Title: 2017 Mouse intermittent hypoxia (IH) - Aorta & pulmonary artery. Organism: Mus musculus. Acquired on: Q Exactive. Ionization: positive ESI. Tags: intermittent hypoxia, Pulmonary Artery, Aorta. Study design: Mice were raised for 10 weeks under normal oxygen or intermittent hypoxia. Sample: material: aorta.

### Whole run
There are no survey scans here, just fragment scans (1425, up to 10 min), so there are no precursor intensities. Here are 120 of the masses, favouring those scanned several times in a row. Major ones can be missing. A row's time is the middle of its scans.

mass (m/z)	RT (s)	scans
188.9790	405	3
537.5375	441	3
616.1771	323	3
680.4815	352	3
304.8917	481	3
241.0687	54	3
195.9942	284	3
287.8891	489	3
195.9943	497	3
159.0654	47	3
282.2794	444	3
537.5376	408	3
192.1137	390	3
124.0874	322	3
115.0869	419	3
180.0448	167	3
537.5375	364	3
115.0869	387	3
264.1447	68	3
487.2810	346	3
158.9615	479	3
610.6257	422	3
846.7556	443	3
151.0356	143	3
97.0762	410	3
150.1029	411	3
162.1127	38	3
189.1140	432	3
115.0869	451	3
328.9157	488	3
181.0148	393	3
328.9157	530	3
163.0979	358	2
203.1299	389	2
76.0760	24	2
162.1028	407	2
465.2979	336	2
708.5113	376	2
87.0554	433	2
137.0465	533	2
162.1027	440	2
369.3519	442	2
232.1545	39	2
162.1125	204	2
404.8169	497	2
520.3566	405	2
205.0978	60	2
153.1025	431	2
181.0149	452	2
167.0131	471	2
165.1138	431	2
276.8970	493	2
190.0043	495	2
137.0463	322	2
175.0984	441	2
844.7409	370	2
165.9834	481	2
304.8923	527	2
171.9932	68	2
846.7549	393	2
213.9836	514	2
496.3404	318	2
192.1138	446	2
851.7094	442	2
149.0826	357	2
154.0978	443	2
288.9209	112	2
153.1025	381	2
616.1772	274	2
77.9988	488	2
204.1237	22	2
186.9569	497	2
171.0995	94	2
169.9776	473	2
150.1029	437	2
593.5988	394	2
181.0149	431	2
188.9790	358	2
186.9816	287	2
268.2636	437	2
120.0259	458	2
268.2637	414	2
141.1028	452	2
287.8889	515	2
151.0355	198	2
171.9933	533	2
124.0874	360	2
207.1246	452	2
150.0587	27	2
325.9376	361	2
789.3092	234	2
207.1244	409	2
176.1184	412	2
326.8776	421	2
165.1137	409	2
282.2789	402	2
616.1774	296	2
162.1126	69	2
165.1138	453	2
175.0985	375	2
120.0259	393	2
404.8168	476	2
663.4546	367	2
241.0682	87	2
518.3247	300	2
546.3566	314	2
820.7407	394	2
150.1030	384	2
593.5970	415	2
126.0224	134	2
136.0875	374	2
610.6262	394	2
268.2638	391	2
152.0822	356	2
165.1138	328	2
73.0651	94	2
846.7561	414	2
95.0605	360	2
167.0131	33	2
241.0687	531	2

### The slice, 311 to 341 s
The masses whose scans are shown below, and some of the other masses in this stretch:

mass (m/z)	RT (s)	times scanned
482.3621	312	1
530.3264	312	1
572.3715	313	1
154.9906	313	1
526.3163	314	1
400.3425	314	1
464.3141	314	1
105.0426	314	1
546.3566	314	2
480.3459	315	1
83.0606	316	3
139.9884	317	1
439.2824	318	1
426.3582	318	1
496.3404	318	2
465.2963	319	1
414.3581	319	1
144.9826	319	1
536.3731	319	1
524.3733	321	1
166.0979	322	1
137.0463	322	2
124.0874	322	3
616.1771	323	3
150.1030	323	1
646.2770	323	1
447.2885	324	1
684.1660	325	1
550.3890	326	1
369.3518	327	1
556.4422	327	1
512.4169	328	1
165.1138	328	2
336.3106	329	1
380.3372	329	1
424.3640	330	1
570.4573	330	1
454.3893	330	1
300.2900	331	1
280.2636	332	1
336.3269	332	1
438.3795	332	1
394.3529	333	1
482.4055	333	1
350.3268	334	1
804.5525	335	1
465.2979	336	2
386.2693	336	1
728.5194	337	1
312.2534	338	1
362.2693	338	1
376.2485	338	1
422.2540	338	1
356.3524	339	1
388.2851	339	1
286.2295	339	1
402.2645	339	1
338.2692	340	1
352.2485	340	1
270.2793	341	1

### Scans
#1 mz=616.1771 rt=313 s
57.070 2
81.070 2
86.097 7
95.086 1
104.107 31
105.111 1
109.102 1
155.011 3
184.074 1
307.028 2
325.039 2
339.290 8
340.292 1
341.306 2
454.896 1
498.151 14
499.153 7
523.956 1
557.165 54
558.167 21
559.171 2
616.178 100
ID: By mass alone: 104.107 C5H14NO+, 86.097 C5H12N+.

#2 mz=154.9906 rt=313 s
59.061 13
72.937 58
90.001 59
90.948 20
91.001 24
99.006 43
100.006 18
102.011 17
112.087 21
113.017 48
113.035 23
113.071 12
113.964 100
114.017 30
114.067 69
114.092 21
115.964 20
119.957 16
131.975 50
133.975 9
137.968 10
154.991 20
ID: Probably not a sample metabolite as such: iron adduct ion, FeC4H7N2O+. This scan alone may not settle the call. Confidence 0.90.

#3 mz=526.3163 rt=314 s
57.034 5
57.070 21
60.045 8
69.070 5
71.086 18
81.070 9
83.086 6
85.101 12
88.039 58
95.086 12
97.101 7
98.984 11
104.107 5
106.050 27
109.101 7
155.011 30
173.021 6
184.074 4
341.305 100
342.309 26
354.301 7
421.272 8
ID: Peaks explained: 341.305 C21H41O3+, 155.011 C3H8O5P+, 88.039 C3H6NO2+. Tentatively the lipid LPS 18:0 (C24H48NO9P, [M+H]+). Confidence 0.60.

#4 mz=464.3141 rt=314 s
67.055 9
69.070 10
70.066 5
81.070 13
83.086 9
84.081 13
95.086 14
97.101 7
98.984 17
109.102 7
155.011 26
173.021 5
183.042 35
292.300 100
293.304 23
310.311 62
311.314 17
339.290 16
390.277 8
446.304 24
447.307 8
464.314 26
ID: Tentatively the lipid LPE O-18:2 (C23H46NO6P, [M+H]+). This scan alone may not settle the call. Confidence 0.52.

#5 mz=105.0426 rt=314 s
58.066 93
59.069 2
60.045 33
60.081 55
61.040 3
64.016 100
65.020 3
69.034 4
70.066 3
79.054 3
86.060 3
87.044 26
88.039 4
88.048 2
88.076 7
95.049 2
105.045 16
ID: The ion is C4H6N2Na+. Another ion of the same compound would help confirm this.

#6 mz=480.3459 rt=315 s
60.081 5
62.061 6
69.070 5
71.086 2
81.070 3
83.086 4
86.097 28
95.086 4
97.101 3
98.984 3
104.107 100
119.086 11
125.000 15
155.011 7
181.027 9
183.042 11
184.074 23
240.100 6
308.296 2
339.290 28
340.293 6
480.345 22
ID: Peaks explained: 104.107 C5H14NO+, 86.097 C5H12N+. C24H51NO6P+; most likely C24H50NO6P as [M+H]+. No structure assigned. Confidence 0.93.

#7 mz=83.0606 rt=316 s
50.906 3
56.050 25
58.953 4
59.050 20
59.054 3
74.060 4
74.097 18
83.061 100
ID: The ion is C4H7N2+. May be an in-source fragment.

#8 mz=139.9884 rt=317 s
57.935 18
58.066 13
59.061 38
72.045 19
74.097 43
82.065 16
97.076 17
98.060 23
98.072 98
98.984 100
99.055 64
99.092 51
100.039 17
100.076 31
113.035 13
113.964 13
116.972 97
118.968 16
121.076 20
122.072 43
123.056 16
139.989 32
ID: Not annotated.

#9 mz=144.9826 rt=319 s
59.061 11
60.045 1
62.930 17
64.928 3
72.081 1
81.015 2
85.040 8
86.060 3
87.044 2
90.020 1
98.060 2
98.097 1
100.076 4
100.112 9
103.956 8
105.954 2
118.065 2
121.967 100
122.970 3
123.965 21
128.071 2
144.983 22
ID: Reads as inorganic or metal-containing ion. Confidence 0.80.

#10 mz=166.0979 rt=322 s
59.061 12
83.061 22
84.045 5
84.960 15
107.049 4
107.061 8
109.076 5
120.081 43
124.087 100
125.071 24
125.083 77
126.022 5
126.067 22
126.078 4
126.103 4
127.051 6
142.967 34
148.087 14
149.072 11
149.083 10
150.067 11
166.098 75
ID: Fragment formulas: 126.067 C5H8N3O+, 125.071 C6H9N2O+, 124.087 C6H10N3+, 83.061 C4H7N2+. C8H12N3O+; most likely C8H11N3O as [M+H]+. No structure assigned. Confidence 0.75.

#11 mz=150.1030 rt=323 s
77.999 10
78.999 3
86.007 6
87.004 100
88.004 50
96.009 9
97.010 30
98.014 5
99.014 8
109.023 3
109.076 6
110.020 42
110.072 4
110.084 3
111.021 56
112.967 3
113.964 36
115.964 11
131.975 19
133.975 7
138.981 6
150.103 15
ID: Ion formula probably C8H12N3+. The call may need more than this one scan. Much of the strong signal is not assigned to this ion.

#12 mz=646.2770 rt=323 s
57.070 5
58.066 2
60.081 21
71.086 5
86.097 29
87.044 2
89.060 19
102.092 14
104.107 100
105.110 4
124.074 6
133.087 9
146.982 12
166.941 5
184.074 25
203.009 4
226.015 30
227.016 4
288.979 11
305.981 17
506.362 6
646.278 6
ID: Ranked ion formulas (unconfirmed): C30H45N3NaO9S+ 0.09. By mass alone: 104.107 C5H14NO+, 102.092 C5H12NO+, 89.060 C4H9O2+, 86.097 C5H12N+, 60.081 C3H10N+.

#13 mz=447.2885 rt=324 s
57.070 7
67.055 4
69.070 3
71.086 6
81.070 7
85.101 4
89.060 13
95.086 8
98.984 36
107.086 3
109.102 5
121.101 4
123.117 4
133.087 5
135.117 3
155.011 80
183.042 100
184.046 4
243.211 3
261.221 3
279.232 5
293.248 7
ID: Ion formula probably C23H44O6P+. Another ion of the same compound would help confirm this. Confidence 0.66.

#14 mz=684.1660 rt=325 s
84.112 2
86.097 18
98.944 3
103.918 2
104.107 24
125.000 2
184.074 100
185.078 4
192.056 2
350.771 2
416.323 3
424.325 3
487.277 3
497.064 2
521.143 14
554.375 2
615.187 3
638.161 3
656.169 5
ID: Ranked ion formulas (unconfirmed): C24H35N3O18P+ 0.19. By mass alone: 104.107 C5H14NO+, 86.097 C5H12N+.

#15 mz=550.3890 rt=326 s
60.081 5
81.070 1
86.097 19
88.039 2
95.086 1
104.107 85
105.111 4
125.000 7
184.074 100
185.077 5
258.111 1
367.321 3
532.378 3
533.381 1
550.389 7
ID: Lipid: LPC 20:1 (C28H56NO7P, [M+H]+).

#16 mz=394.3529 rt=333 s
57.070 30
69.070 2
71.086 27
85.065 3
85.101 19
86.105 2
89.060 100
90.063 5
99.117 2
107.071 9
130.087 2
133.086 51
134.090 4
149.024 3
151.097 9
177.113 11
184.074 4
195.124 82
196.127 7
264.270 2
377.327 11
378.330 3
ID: Assigned product ions: 195.124 C8H19O5+, 71.086 C5H11+, 57.070 C4H9+. C21H48NO5+; most likely C21H44O5 as [M+NH4]+. No structure assigned. Confidence 0.99.

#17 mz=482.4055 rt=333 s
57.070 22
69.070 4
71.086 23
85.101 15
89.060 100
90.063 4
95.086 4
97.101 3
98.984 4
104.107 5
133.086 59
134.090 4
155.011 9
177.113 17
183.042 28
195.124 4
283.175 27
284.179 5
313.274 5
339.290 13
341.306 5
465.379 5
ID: Fragment formulas: 465.379 C25H53O7+, 283.175 C12H27O7+, 195.124 C8H19O5+, 85.101 C6H13+, 71.086 C5H11+, 57.070 C4H9+. C25H56NO7+; most likely C25H52O7 as [M+NH4]+. No structure assigned. Confidence 0.95. Likely class: Organooxygen compounds.

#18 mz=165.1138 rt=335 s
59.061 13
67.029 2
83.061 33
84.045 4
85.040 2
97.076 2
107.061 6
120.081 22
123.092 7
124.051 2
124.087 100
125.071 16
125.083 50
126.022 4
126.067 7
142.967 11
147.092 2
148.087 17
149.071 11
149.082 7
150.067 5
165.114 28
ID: Fragments: 149.082 C7H9N4+, 148.087 C8H10N3+, 125.083 C5H9N4+, 124.087 C6H10N3+, 83.061 C4H7N2+, 59.061 C2H7N2+. The ion is C8H13N4+. Confidence 1.00.

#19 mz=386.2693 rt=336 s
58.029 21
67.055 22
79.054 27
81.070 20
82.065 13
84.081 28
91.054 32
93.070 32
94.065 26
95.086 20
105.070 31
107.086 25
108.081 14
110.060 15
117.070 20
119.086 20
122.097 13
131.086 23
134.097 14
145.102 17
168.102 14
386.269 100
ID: Fragments: 105.070 C8H9+, 93.070 C7H9+, 91.054 C7H7+. The ion is C24H36NO3+. Confidence 0.98.

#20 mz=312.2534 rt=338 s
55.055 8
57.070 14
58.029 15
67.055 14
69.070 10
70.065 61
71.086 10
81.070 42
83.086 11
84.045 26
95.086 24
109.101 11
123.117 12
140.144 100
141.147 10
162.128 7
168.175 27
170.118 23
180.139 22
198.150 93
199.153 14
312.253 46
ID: Fragment formulas: 198.150 C11H20NO2+, 168.175 C11H22N+, 140.144 C9H18N+, 84.045 C4H6NO+, 81.070 C6H9+, 70.065 C4H8N+. Ion formula probably C18H34NO3+. Confidence 0.71.

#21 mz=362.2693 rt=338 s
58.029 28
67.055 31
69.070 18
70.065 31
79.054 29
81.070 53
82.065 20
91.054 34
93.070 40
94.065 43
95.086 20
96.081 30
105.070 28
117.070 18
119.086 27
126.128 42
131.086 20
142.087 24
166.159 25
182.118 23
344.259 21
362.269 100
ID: Fragment formulas: 94.065 C6H8N+, 81.070 C6H9+. The ion is C22H36NO3+. Confidence 0.98.

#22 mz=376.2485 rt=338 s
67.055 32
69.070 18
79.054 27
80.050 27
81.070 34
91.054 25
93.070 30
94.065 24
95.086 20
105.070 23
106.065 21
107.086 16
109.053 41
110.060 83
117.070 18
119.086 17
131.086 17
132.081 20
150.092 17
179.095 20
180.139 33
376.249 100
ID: Assigned ions: 180.139 C11H18NO+, 110.060 C6H8NO+, 93.070 C7H9+, 81.070 C6H9+, 79.054 C6H7+, 67.055 C5H7+. The ion is C22H34NO4+. Confidence 0.99.

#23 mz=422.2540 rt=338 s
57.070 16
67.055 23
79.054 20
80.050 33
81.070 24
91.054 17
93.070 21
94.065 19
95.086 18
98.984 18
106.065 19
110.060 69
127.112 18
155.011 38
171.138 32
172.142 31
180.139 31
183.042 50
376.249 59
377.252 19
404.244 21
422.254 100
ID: Peaks explained: 376.249 C22H34NO4+, 110.060 C6H8NO+. The ion is C23H36NO6+. Confidence 0.93.

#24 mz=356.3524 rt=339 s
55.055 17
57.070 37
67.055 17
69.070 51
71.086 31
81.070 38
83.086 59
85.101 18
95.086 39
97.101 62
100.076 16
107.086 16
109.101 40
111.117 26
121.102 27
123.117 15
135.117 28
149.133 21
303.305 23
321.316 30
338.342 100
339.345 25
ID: Fragments: 338.342 C22H44NO+, 97.101 C7H13+. C22H46NO2+; most likely C22H45NO2 as [M+H]+. No structure assigned. Confidence 0.93.

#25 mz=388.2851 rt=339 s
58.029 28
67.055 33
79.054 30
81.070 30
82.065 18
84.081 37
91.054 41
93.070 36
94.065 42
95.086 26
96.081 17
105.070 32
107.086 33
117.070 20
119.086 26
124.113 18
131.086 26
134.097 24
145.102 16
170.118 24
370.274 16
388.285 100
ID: Assigned product ions: 94.065 C6H8N+, 91.054 C7H7+. The ion is C24H38NO3+. Confidence 0.99.

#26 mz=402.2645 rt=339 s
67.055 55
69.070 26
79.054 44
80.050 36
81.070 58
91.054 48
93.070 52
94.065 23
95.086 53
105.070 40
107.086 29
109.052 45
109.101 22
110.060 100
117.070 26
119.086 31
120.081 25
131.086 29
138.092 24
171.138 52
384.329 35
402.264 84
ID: Fragments: 110.060 C6H8NO+, 95.086 C7H11+, 81.070 C6H9+, 67.055 C5H7+. The ion is C24H36NO4+. Confidence 0.91.

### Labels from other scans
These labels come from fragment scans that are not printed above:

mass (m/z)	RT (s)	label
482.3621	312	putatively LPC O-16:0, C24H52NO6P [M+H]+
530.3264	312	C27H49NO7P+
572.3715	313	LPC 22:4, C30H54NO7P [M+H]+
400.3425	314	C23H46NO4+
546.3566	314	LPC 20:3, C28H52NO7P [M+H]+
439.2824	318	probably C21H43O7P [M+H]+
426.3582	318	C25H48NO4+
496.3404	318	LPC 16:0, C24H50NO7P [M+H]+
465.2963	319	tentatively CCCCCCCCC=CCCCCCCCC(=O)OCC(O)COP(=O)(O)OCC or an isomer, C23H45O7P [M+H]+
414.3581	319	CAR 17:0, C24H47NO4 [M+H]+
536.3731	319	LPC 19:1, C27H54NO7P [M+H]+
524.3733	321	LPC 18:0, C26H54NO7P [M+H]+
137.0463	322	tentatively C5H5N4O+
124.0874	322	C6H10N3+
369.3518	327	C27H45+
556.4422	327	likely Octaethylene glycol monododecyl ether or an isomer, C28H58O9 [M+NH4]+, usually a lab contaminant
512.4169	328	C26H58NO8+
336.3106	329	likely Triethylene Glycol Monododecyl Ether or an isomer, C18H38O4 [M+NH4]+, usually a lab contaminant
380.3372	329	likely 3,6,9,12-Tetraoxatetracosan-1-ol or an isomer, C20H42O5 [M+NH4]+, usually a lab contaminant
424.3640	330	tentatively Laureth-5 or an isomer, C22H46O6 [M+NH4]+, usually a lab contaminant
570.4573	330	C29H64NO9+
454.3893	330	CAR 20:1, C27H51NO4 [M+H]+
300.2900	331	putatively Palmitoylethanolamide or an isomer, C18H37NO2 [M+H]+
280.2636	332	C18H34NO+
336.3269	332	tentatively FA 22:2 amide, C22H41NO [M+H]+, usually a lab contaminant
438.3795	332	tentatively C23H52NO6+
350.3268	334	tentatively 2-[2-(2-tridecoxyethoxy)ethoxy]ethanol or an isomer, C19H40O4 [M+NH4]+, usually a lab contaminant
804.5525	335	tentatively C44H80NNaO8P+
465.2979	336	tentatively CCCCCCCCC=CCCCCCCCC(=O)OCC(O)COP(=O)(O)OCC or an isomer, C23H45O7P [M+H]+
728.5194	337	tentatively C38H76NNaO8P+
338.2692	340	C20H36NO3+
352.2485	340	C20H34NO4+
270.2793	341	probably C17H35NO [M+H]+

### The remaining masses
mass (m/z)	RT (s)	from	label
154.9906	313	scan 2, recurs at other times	probably an iron adduct ion (perhaps background, or a peak's tail)
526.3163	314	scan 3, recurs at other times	tentatively LPS 18:0, C24H48NO9P [M+H]+ (perhaps background, or a peak's tail)
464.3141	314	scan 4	tentatively LPE O-18:2, C23H46NO6P [M+H]+
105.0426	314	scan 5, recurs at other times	probably C4H6N2Na+ (perhaps background, or a peak's tail)
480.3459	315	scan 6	probably C24H50NO6P [M+H]+
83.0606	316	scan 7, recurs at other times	probably C4H7N2+ (perhaps background, or a peak's tail)
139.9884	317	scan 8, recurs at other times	unknown (perhaps background, or a peak's tail)
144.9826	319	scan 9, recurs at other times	probably an inorganic or metal-containing ion (perhaps background, or a peak's tail)
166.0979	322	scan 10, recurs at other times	probably C8H11N3O [M+H]+ (perhaps background, or a peak's tail)
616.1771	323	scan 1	unknown
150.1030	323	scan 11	tentatively C8H12N3+ (the spectrum may be mixed)
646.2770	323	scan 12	unknown
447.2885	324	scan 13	tentatively C23H44O6P+
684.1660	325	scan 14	unknown
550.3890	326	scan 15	LPC 20:1, C28H56NO7P [M+H]+
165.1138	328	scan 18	C8H13N4+
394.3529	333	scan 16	probably C21H44O5 [M+NH4]+
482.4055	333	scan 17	probably C25H52O7 [M+NH4]+
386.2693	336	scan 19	C24H36NO3+
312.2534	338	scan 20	tentatively C18H34NO3+
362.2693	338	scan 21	C22H36NO3+
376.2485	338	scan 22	C22H34NO4+
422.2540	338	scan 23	C23H36NO6+
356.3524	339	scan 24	probably C22H45NO2 [M+H]+
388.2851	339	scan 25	C24H38NO3+
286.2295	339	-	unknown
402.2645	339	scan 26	C24H36NO4+